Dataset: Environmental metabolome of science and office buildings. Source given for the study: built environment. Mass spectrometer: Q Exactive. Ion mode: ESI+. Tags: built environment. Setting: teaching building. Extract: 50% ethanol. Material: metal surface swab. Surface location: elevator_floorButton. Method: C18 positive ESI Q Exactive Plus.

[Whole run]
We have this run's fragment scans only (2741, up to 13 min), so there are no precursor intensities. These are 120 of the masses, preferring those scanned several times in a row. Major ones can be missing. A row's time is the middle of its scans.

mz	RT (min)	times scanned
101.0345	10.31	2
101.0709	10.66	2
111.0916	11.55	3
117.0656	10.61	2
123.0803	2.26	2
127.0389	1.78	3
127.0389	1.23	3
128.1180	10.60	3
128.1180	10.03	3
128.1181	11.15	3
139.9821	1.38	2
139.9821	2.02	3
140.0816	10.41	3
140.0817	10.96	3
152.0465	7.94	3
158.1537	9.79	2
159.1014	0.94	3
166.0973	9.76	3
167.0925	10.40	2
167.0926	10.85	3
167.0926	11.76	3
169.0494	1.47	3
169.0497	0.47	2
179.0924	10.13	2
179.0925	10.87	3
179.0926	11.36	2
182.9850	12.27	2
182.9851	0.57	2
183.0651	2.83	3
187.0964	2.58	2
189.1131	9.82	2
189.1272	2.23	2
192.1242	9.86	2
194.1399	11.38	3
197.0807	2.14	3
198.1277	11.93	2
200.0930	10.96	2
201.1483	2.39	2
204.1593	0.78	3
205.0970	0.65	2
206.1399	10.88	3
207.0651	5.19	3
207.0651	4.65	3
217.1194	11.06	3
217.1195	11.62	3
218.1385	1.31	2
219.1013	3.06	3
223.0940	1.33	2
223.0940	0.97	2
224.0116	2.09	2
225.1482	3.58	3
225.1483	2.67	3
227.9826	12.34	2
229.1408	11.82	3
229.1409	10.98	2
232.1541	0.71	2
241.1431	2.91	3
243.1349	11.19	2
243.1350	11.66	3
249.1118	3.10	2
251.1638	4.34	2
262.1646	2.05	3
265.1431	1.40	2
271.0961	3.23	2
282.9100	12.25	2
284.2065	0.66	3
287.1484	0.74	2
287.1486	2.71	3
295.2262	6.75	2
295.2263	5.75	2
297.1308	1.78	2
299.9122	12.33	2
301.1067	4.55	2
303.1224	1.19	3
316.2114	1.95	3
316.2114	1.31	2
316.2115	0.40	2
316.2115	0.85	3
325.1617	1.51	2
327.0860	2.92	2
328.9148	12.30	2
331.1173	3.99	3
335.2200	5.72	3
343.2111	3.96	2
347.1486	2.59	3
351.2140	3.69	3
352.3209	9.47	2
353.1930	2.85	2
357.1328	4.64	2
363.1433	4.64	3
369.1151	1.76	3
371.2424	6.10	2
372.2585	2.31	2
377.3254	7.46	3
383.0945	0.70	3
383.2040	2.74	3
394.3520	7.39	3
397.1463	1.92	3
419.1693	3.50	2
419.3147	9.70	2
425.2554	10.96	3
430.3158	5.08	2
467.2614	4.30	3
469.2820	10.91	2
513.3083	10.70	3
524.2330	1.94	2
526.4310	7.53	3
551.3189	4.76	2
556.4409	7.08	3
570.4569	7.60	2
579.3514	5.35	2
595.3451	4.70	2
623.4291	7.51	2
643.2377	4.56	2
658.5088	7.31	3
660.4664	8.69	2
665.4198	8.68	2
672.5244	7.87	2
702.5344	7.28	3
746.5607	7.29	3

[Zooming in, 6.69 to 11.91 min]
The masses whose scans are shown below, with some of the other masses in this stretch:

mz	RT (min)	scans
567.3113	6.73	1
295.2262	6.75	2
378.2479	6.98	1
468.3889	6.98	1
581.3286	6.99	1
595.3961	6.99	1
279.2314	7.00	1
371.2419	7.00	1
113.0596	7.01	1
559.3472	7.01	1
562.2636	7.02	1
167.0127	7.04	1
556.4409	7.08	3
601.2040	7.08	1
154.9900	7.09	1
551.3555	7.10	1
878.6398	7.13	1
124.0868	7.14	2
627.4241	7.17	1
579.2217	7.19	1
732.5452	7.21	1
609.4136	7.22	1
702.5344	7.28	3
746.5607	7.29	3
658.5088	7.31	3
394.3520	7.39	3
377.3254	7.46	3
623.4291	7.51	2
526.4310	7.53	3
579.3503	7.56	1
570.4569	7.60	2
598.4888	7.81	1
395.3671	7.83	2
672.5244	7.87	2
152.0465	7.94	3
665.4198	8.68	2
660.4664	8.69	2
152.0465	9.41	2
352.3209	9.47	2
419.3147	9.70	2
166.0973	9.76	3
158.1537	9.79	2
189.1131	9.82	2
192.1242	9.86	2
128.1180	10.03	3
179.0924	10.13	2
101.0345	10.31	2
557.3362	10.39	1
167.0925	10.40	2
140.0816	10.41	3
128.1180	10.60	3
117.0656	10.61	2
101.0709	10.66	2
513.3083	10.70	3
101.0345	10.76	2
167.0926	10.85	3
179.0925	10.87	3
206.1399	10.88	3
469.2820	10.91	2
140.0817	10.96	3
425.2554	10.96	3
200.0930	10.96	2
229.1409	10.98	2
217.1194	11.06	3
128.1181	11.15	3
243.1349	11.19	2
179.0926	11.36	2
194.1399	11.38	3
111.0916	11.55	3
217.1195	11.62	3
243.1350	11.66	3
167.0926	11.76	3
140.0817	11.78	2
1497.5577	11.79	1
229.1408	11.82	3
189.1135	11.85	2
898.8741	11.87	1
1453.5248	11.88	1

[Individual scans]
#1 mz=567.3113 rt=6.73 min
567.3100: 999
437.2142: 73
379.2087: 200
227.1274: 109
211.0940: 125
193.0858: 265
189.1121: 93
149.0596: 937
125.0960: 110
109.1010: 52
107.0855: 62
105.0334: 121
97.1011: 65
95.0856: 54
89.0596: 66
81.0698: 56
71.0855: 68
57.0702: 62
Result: Ion formula probably C28H48NaO10+.
Peak assignments: 567.3100 = C28H48NaO10+ precursor | 437.2142 = C21H34NaO8+ | 379.2087 = C19H32NaO6+ | 227.1274 = C12H19O4+ | 211.0940 = C9H16NaO4+ | 193.0858 = C11H13O3+ | 189.1121 = C9H17O4+ | 149.0596 = C9H9O2+ | 109.1010 = C8H13+ | 107.0855 = C8H11+ | 105.0334 = C7H5O+ | 97.1011 = C7H13+ | 95.0856 = C7H11+ | 89.0596 = C4H9O2+ | 81.0698 = C6H9+ | 71.0855 = C5H11+ | 57.0702 = C4H9+

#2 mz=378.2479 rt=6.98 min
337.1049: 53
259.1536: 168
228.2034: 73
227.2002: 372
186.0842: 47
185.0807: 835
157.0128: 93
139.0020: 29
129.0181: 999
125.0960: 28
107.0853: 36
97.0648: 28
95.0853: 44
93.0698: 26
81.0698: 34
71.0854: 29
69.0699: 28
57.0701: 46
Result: Tentatively Tributyl citrate, CCCCOC(=O)CC(O)(CC(=O)OCCCC)C(=O)OCCCC (C18H32O7, [M+NH4]+). Likely class: Carboxylic acids and derivatives.
Candidates for C18H32O7 [M+NH4]+, with the chance of each: Tributyl citrate, CCCCOC(=O)CC(O)(CC(=O)OCCCC)C(=O)OCCCC, p=68% | tris(2-methylpropyl) 2-hydroxypropane-1,2,3-tricarboxylate, CC(C)COC(=O)CC(O)(CC(=O)OCC(C)C)C(=O)OCC(C)C, p=5% | dibutyl 2-(1-butylperoxyethenyl)-2-hydroxybutanedioate, C=C(OOCCCC)C(O)(CC(=O)OCCCC)C(=O)OCCCC, p=3% | something else, p=24%
Peak assignments: 259.1536 = C13H23O5+ | 227.2002 = C14H27O2+ | 185.0807 = C9H13O4+ | 157.0128 = C6H5O5+ | 129.0181 = C5H5O4+ | 95.0853 = C7H11+ | 57.0701 = C4H9+

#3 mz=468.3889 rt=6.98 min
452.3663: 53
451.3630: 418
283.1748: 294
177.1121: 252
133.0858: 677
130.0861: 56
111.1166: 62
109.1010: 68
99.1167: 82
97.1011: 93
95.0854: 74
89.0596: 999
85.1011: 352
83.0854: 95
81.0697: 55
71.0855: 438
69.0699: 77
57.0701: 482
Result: Tentatively Hexaethylene glycol monododecyl ether, CCCCCCCCCCCCOCCOCCOCCOCCOCCOCCO or a related isomer (C24H50O7, [M+NH4]+). Likely class: Organooxygen compounds.
Peak assignments: 451.3630 = C24H51O7+ | 283.1748 = C12H27O7+ | 111.1166 = C8H15+ | 109.1010 = C8H13+ | 99.1167 = C7H15+ | 97.1011 = C7H13+ | 95.0854 = C7H11+ | 85.1011 = C6H13+ | 83.0854 = C6H11+ | 81.0697 = C6H9+ | 71.0855 = C5H11+ | 69.0699 = C5H9+ | 57.0701 = C4H9+

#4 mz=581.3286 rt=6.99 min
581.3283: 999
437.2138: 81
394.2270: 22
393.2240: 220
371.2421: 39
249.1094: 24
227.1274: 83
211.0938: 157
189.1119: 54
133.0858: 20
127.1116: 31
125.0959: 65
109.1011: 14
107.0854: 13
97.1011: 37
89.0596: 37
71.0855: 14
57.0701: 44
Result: Ion formula probably C29H50NaO10+.
Peak assignments: 581.3283 = C29H50NaO10+ precursor | 437.2138 = C21H34NaO8+ | 393.2240 = C20H34NaO6+ | 371.2421 = C20H35O6+ | 249.1094 = C12H18NaO4+ | 227.1274 = C12H19O4+ | 211.0938 = C9H16NaO4+ | 189.1119 = C9H17O4+ | 133.0858 = C6H13O3+ | 127.1116 = C8H15O+ | 109.1011 = C8H13+ | 107.0854 = C8H11+ | 97.1011 = C7H13+ | 89.0596 = C4H9O2+ | 71.0855 = C5H11+ | 57.0701 = C4H9+

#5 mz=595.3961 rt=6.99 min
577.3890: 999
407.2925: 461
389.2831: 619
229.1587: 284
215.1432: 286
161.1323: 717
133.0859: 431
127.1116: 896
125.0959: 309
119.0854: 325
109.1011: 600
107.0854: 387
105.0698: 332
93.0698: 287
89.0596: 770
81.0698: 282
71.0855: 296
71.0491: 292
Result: By mass alone: 161.1323 C12H17+, 133.0859 C6H13O3+, 127.1116 C8H15O+, 119.0854 C9H11+, 109.1011 C8H13+, 107.0854 C8H11+, 105.0698 C8H9+, 93.0698 C7H9+, 89.0596 C4H9O2+, 81.0698 C6H9+, 71.0855 C5H11+, 71.0491 C4H7O+. No confident formula. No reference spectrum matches.

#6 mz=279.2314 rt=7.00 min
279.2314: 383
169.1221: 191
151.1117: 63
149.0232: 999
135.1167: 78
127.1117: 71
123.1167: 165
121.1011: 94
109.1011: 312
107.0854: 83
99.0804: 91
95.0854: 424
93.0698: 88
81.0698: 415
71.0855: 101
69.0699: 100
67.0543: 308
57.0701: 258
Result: Ion formula C18H31O2+; adduct and structure open. Likely class: Fatty Acyls.
Peak assignments: 279.2314 = C18H31O2+ precursor | 169.1221 = C10H17O2+ | 151.1117 = C10H15O+ | 135.1167 = C10H15+ | 127.1117 = C8H15O+ | 123.1167 = C9H15+ | 121.1011 = C9H13+ | 109.1011 = C8H13+ | 107.0854 = C8H11+ | 99.0804 = C6H11O+ | 95.0854 = C7H11+ | 93.0698 = C7H9+ | 81.0698 = C6H9+ | 71.0855 = C5H11+ | 69.0699 = C5H9+ | 67.0543 = C5H7+ | 57.0701 = C4H9+

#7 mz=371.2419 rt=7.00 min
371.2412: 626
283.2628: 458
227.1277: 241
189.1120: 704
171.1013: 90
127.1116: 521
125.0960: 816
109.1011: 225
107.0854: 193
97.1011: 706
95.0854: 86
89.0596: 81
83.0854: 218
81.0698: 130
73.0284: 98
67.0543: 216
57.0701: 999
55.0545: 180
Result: Ion formula probably C20H35O6+.
Peak assignments: 371.2412 = C20H35O6+ precursor | 283.2628 = C18H35O2+ | 227.1277 = C12H19O4+ | 189.1120 = C9H17O4+ | 171.1013 = C9H15O3+ | 127.1116 = C8H15O+ | 109.1011 = C8H13+ | 107.0854 = C8H11+ | 97.1011 = C7H13+ | 95.0854 = C7H11+ | 89.0596 = C4H9O2+ | 83.0854 = C6H11+ | 81.0698 = C6H9+ | 73.0284 = C3H5O2+ | 67.0543 = C5H7+ | 57.0701 = C4H9+ | 55.0545 = C4H7+

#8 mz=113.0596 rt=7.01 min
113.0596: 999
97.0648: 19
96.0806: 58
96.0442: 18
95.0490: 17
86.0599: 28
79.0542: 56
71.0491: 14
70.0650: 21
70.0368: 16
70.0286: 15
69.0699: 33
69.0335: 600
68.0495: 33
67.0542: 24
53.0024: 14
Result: Tentatively (Hydroxyethyl)methacrylate, C=C(C)C(=O)OCCO (C6H10O3, [M+H-H2O]+).
Candidates for C6H10O3 [M+H-H2O]+, with the chance of each: (Hydroxyethyl)methacrylate, C=C(C)C(=O)OCCO, p=67% | something else, p=33%
Peak assignments: 113.0596 = C6H9O2+ precursor | 69.0699 = C5H9+ | 69.0335 = C4H5O+

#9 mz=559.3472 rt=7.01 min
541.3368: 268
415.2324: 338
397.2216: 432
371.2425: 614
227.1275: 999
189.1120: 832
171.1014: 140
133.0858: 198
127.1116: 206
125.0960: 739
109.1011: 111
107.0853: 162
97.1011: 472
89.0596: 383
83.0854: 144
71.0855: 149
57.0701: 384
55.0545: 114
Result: Ion formula probably C29H51O10+.
Peak assignments: 541.3368 = C29H49O9+ | 415.2324 = C21H35O8+ | 397.2216 = C21H33O7+ | 371.2425 = C20H35O6+ | 227.1275 = C12H19O4+ | 189.1120 = C9H17O4+ | 171.1014 = C9H15O3+ | 133.0858 = C6H13O3+ | 127.1116 = C8H15O+ | 109.1011 = C8H13+ | 107.0853 = C8H11+ | 97.1011 = C7H13+ | 89.0596 = C4H9O2+ | 83.0854 = C6H11+ | 71.0855 = C5H11+ | 57.0701 = C4H9+ | 55.0545 = C4H7+

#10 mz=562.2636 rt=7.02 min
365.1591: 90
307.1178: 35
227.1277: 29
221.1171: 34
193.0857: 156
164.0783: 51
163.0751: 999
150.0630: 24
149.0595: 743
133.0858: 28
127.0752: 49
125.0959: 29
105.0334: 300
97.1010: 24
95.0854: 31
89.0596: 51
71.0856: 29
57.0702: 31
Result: Likely formula C29H36O10 ([M+NH4]+, ion C29H40NO10+). Likely class: Benzene and substituted derivatives.
Peak assignments: 365.1591 = C19H25O7+ | 193.0857 = C11H13O3+ | 163.0751 = C10H11O2+ | 149.0595 = C9H9O2+ | 127.0752 = C7H11O2+ | 105.0334 = C7H5O+ | 89.0596 = C4H9O2+

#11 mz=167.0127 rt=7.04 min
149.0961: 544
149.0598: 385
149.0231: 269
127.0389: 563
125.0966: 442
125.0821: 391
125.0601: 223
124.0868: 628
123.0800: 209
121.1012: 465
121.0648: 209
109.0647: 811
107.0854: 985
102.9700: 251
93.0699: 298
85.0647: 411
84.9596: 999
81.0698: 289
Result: Probably not a sample metabolite as such: calcium adduct ion, CaC5H7N2O2+. This scan alone may not settle the call.

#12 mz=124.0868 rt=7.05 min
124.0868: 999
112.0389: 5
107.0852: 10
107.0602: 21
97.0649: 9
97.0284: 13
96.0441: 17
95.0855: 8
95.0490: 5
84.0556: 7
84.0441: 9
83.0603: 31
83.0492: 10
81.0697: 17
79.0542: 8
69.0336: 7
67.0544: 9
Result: Ion formula C6H10N3+; adduct and structure open.

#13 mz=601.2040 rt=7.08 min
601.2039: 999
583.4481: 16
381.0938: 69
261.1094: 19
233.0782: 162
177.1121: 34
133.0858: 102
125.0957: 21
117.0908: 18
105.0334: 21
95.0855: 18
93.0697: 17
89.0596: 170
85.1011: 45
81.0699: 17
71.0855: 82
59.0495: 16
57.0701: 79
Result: By mass alone: 133.0858 C6H13O3+, 117.0908 C6H13O2+, 95.0855 C7H11+, 93.0697 C7H9+, 89.0596 C4H9O2+, 85.1011 C6H13+, 81.0699 C6H9+, 71.0855 C5H11+, 59.0495 C3H7O+, 57.0701 C4H9+. Candidate ion formulas, none certain: C32H34NaO10+, score 0.32. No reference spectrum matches.

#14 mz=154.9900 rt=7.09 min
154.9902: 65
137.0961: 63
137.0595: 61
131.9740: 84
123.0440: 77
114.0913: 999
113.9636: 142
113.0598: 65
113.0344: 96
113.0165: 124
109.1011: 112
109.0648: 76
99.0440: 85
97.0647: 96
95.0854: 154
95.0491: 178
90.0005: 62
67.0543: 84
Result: Reads as inorganic or metal-containing ion. This scan alone may not settle the call.

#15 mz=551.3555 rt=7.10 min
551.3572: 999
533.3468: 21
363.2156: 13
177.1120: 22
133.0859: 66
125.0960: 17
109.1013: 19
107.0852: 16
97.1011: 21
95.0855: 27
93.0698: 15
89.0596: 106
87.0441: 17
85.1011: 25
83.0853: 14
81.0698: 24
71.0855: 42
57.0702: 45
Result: Likely formula C29H52O8 ([M+Na]+, ion C29H52NaO8+). This scan alone may not settle the call.
Candidates for C29H52O8 [M+Na]+, with the chance of each: CCCCCCC(C)(C)c1ccc(OCCOCCOCCOCCOCCOCCOCCO)cc1, p=29% | CCCCCCCCCc1ccc(OCCOCCOCCOCCOCCOCCOCCO)cc1, p=4% | something else, p=67%
Peak assignments: 551.3572 = C29H52NaO8+ precursor | 109.1013 = C8H13+ | 107.0852 = C8H11+ | 97.1011 = C7H13+ | 95.0855 = C7H11+ | 93.0698 = C7H9+ | 87.0441 = C4H7O2+ | 85.1011 = C6H13+ | 83.0853 = C6H11+ | 81.0698 = C6H9+ | 71.0855 = C5H11+ | 57.0702 = C4H9+

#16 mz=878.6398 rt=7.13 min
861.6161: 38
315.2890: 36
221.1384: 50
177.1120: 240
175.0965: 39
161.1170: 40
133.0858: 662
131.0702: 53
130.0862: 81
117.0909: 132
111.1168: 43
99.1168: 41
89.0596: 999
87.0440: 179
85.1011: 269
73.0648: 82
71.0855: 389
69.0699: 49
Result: Tentatively CCCCCCCCCCCCCOCCOCCOCCOCCOCCOCCOCCOCCOCCOCCOCCOCCOCCOCCOCCO or a related isomer (C43H88O16, [M+NH4]+).
Candidates for C43H88O16 [M+NH4]+, with the chance of each: CCCCCCCCCCCCCOCCOCCOCCOCCOCCOCCOCCOCCOCCOCCOCCOCCOCCOCCOCCO, p=28% | CC(C)CCCCCCCCCCOCCOCCOCCOCCOCCOCCOCCOCCOCCOCCOCCOCCOCCOCCOCCO, p=7% | something else, p=65%
Peak assignments: 221.1384 = C10H21O5+ | 177.1120 = C8H17O4+ | 161.1170 = C8H17O3+ | 133.0858 = C6H13O3+ | 131.0702 = C6H11O3+ | 117.0909 = C6H13O2+ | 111.1168 = C8H15+ | 99.1168 = C7H15+ | 89.0596 = C4H9O2+ | 87.0440 = C4H7O2+ | 85.1011 = C6H13+ | 73.0648 = C4H9O+ | 71.0855 = C5H11+ | 69.0699 = C5H9+

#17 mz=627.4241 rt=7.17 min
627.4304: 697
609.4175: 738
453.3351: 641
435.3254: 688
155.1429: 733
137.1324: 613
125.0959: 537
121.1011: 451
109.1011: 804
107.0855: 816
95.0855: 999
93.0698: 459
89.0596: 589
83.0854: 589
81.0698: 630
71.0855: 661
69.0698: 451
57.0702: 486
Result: By mass alone: 155.1429 C10H19O+, 137.1324 C10H17+, 121.1011 C9H13+, 109.1011 C8H13+, 107.0855 C8H11+, 95.0855 C7H11+, 93.0698 C7H9+, 89.0596 C4H9O2+, 83.0854 C6H11+, 81.0698 C6H9+, 71.0855 C5H11+, 69.0698 C5H9+, 57.0702 C4H9+. No confident formula. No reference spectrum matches.

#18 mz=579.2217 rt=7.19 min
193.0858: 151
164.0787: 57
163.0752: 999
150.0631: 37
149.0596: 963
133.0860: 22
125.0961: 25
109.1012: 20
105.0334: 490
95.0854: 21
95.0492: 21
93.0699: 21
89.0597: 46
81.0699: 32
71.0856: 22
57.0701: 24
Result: Ion formula probably C32H35O10+. This ion alone may not settle the call.
Peak assignments: 193.0858 = C11H13O3+ | 163.0752 = C10H11O2+ | 149.0596 = C9H9O2+ | 105.0334 = C7H5O+ | 89.0597 = C4H9O2+

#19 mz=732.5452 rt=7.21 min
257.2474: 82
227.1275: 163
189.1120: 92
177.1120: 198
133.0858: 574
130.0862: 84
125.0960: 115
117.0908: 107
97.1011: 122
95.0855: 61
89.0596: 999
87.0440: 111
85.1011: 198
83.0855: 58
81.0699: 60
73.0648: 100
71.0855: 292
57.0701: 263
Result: Likely formula C36H74O13 ([M+NH4]+, ion C36H78NO13+). Likely class: Organooxygen compounds.
Candidates for C36H74O13 [M+NH4]+, with the chance of each: CCCCCCCCCCCCOCCOCCOCCOCCOCCOCCOCCOCCOCCOCCOCCOCCO, p=46% | something else, p=54%
Peak assignments: 257.2474 = C16H33O2+ | 227.1275 = C12H19O4+ | 189.1120 = C9H17O4+ | 177.1120 = C8H17O4+ | 133.0858 = C6H13O3+ | 117.0908 = C6H13O2+ | 97.1011 = C7H13+ | 95.0855 = C7H11+ | 89.0596 = C4H9O2+ | 87.0440 = C4H7O2+ | 85.1011 = C6H13+ | 83.0855 = C6H11+ | 81.0699 = C6H9+ | 73.0648 = C4H9O+ | 71.0855 = C5H11+ | 57.0701 = C4H9+

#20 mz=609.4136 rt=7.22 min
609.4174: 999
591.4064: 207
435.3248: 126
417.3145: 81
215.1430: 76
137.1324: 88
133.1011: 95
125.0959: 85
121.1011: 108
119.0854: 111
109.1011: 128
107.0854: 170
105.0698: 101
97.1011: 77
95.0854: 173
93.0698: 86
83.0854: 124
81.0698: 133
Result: Ion formula probably C38H57O6+.
Peak assignments: 609.4174 = C38H57O6+ precursor | 435.3248 = C30H43O2+ | 417.3145 = C30H41O+ | 215.1430 = C15H19O+ | 137.1324 = C10H17+ | 133.1011 = C10H13+ | 121.1011 = C9H13+ | 119.0854 = C9H11+ | 109.1011 = C8H13+ | 107.0854 = C8H11+ | 105.0698 = C8H9+ | 97.1011 = C7H13+ | 95.0854 = C7H11+ | 93.0698 = C7H9+ | 83.0854 = C6H11+ | 81.0698 = C6H9+

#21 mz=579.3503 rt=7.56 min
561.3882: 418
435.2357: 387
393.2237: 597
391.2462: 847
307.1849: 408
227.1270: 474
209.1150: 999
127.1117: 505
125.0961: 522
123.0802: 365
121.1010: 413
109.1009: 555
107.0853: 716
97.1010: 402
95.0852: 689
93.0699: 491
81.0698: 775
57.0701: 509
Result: By mass alone: 127.1117 C8H15O+, 123.0802 C8H11O+, 121.1010 C9H13+, 109.1009 C8H13+, 107.0853 C8H11+, 97.1010 C7H13+, 95.0852 C7H11+, 93.0699 C7H9+, 81.0698 C6H9+, 57.0701 C4H9+. No confident formula. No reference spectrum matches.

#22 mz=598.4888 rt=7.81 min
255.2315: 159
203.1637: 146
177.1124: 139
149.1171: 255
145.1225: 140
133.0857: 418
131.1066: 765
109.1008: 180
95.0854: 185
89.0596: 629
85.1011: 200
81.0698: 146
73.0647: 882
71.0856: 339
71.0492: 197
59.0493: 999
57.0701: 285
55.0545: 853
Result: Ion formula probably C31H68NO9+.
Candidates for C31H64O9 [M+NH4]+, with the chance of each: OCCCCOCCCCOCCCCOCCCCOCCCCOCCCCOCCCCOCCCO (in silico), p=11% | something else, p=89%
Peak assignments: 255.2315 = C16H31O2+ | 203.1637 = C11H23O3+ | 149.1171 = C7H17O3+ | 145.1225 = C8H17O2+ | 131.1066 = C7H15O2+ | 109.1008 = C8H13+ | 95.0854 = C7H11+ | 85.1011 = C6H13+ | 81.0698 = C6H9+ | 73.0647 = C4H9O+ | 71.0856 = C5H11+ | 71.0492 = C4H7O+ | 59.0493 = C3H7O+ | 57.0701 = C4H9+ | 55.0545 = C4H7+

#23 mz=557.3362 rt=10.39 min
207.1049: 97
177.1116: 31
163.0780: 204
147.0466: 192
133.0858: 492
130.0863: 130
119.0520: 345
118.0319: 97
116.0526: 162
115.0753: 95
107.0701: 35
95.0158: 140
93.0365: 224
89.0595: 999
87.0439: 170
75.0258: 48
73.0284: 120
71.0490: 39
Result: By mass alone: 133.0858 C6H13O3+, 130.0863 C6H12NO2+, 115.0753 C6H11O2+, 89.0595 C4H9O2+, 87.0439 C4H7O2+, 73.0284 C3H5O2+. Candidate ion formulas, none certain: C27H49N4O6S+, score 0.10. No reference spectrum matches.

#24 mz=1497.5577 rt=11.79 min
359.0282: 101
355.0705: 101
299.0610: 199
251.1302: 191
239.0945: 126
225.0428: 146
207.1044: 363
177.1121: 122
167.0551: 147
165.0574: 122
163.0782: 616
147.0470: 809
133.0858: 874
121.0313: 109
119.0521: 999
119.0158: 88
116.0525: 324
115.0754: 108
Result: By mass alone: 133.0858 C6H13O3+, 115.0754 C6H11O2+. No confident formula. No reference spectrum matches.

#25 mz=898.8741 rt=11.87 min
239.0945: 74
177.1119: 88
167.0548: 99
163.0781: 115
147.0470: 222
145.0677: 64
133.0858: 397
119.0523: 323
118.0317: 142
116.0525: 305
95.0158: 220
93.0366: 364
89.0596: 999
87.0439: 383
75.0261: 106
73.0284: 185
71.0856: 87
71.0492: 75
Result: By mass alone: 133.0858 C6H13O3+, 89.0596 C4H9O2+, 87.0439 C4H7O2+, 73.0284 C3H5O2+, 71.0856 C5H11+, 71.0492 C4H7O+. No confident formula. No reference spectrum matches.

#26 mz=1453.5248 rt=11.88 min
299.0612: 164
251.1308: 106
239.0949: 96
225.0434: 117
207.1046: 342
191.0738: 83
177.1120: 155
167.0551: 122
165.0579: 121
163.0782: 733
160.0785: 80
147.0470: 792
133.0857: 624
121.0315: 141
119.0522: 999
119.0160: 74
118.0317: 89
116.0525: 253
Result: By mass alone: 133.0857 C6H13O3+. No confident formula. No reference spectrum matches.

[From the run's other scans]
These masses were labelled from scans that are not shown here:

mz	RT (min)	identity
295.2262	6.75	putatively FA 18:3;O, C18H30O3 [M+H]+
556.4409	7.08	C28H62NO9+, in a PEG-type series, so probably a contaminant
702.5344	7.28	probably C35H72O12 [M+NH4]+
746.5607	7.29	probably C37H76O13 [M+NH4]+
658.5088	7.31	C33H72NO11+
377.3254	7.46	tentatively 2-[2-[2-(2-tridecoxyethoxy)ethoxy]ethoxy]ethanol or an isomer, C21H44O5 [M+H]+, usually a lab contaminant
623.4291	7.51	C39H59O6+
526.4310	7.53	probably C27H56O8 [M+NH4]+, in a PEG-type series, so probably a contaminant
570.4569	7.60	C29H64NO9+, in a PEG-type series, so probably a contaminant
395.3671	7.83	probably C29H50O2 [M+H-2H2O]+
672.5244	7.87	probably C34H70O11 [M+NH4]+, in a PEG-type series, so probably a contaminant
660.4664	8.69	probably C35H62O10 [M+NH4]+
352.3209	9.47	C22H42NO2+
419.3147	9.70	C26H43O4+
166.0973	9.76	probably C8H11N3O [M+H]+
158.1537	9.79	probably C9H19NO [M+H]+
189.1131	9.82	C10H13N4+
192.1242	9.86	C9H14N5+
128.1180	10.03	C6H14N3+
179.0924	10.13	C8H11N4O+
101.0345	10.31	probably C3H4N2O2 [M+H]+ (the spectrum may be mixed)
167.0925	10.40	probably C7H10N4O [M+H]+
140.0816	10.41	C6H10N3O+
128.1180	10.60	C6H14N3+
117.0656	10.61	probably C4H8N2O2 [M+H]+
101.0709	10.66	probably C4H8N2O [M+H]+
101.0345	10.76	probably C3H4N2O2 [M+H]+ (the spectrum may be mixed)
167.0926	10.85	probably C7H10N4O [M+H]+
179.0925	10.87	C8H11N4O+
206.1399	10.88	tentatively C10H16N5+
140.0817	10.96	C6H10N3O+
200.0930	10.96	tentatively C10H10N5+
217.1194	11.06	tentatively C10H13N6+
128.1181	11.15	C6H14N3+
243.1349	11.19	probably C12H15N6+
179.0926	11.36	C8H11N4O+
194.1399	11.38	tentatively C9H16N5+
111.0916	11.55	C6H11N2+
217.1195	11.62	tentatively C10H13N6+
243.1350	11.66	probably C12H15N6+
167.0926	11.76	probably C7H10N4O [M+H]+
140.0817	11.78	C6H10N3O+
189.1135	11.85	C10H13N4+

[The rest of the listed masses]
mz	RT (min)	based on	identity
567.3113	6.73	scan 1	tentatively C28H48NaO10+
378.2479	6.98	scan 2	tentatively Tributyl citrate, C18H32O7 [M+NH4]+, usually a lab contaminant
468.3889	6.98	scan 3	tentatively Hexaethylene glycol monododecyl ether or an isomer, C24H50O7 [M+NH4]+, usually a lab contaminant
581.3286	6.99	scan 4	tentatively C29H50NaO10+
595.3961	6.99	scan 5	no label
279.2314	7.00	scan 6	C18H31O2+
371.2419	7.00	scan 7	tentatively C20H35O6+
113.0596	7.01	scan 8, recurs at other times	tentatively (Hydroxyethyl)methacrylate, C6H10O3 [M+H-H2O]+, usually a lab contaminant (perhaps background, or a peak's tail)
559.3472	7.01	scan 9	tentatively C29H51O10+
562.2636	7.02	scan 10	probably C29H36O10 [M+NH4]+
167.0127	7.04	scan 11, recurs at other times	probably a calcium adduct ion (perhaps background, or a peak's tail)
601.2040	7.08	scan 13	no label
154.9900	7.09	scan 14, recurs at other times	probably an inorganic or metal-containing ion (perhaps background, or a peak's tail)
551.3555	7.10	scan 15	probably C29H52O8 [M+Na]+
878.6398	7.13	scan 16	tentatively CCCCCCCCCCCCCOCCOCCOCCOCCOCCOCCOCCOCCOCCOCCOCCOCCOCCOCCOCCO or an isomer, C43H88O16 [M+NH4]+, usually a lab contaminant
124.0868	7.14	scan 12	probably C6H10N3+
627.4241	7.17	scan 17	no label
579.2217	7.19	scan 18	tentatively C32H35O10+
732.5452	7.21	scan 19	probably C36H74O13 [M+NH4]+, in a PEG-type series, so probably a contaminant
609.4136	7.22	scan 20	tentatively C38H57O6+
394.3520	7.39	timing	probably [M+NH4]+ of the molecule that gives 377.3254 (C21H44O5), usually a lab contaminant
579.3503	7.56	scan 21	no label
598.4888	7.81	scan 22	tentatively C31H68NO9+
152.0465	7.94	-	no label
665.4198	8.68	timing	probably [M+Na]+ of the molecule that gives 660.4664 (C35H62O10)
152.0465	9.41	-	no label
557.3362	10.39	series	probably an ethoxylated polymer, in a series with steps of C2H4O
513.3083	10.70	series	probably an ethoxylated polymer, in a series with steps of C2H4O
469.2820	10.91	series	probably an ethoxylated polymer, in a series with steps of C2H4O
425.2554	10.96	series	probably an ethoxylated polymer, in a series with steps of C2H4O
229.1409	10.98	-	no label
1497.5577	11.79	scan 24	no label
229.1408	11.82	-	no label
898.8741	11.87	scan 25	no label
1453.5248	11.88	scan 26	no label

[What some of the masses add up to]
- At 7.46 min, 2 masses probably come from one molecule, tentatively 2-[2-[2-(2-tridecoxyethoxy)ethoxy]ethoxy]ethanol or an isomer (C21H44O5), usually a lab contaminant: 377.3254 [M+H]+ and 394.3520 [M+NH4]+.
- At 8.69 min, 2 masses probably come from one molecule, C35H62O10: 660.4664 [M+NH4]+ and 665.4198 [M+Na]+.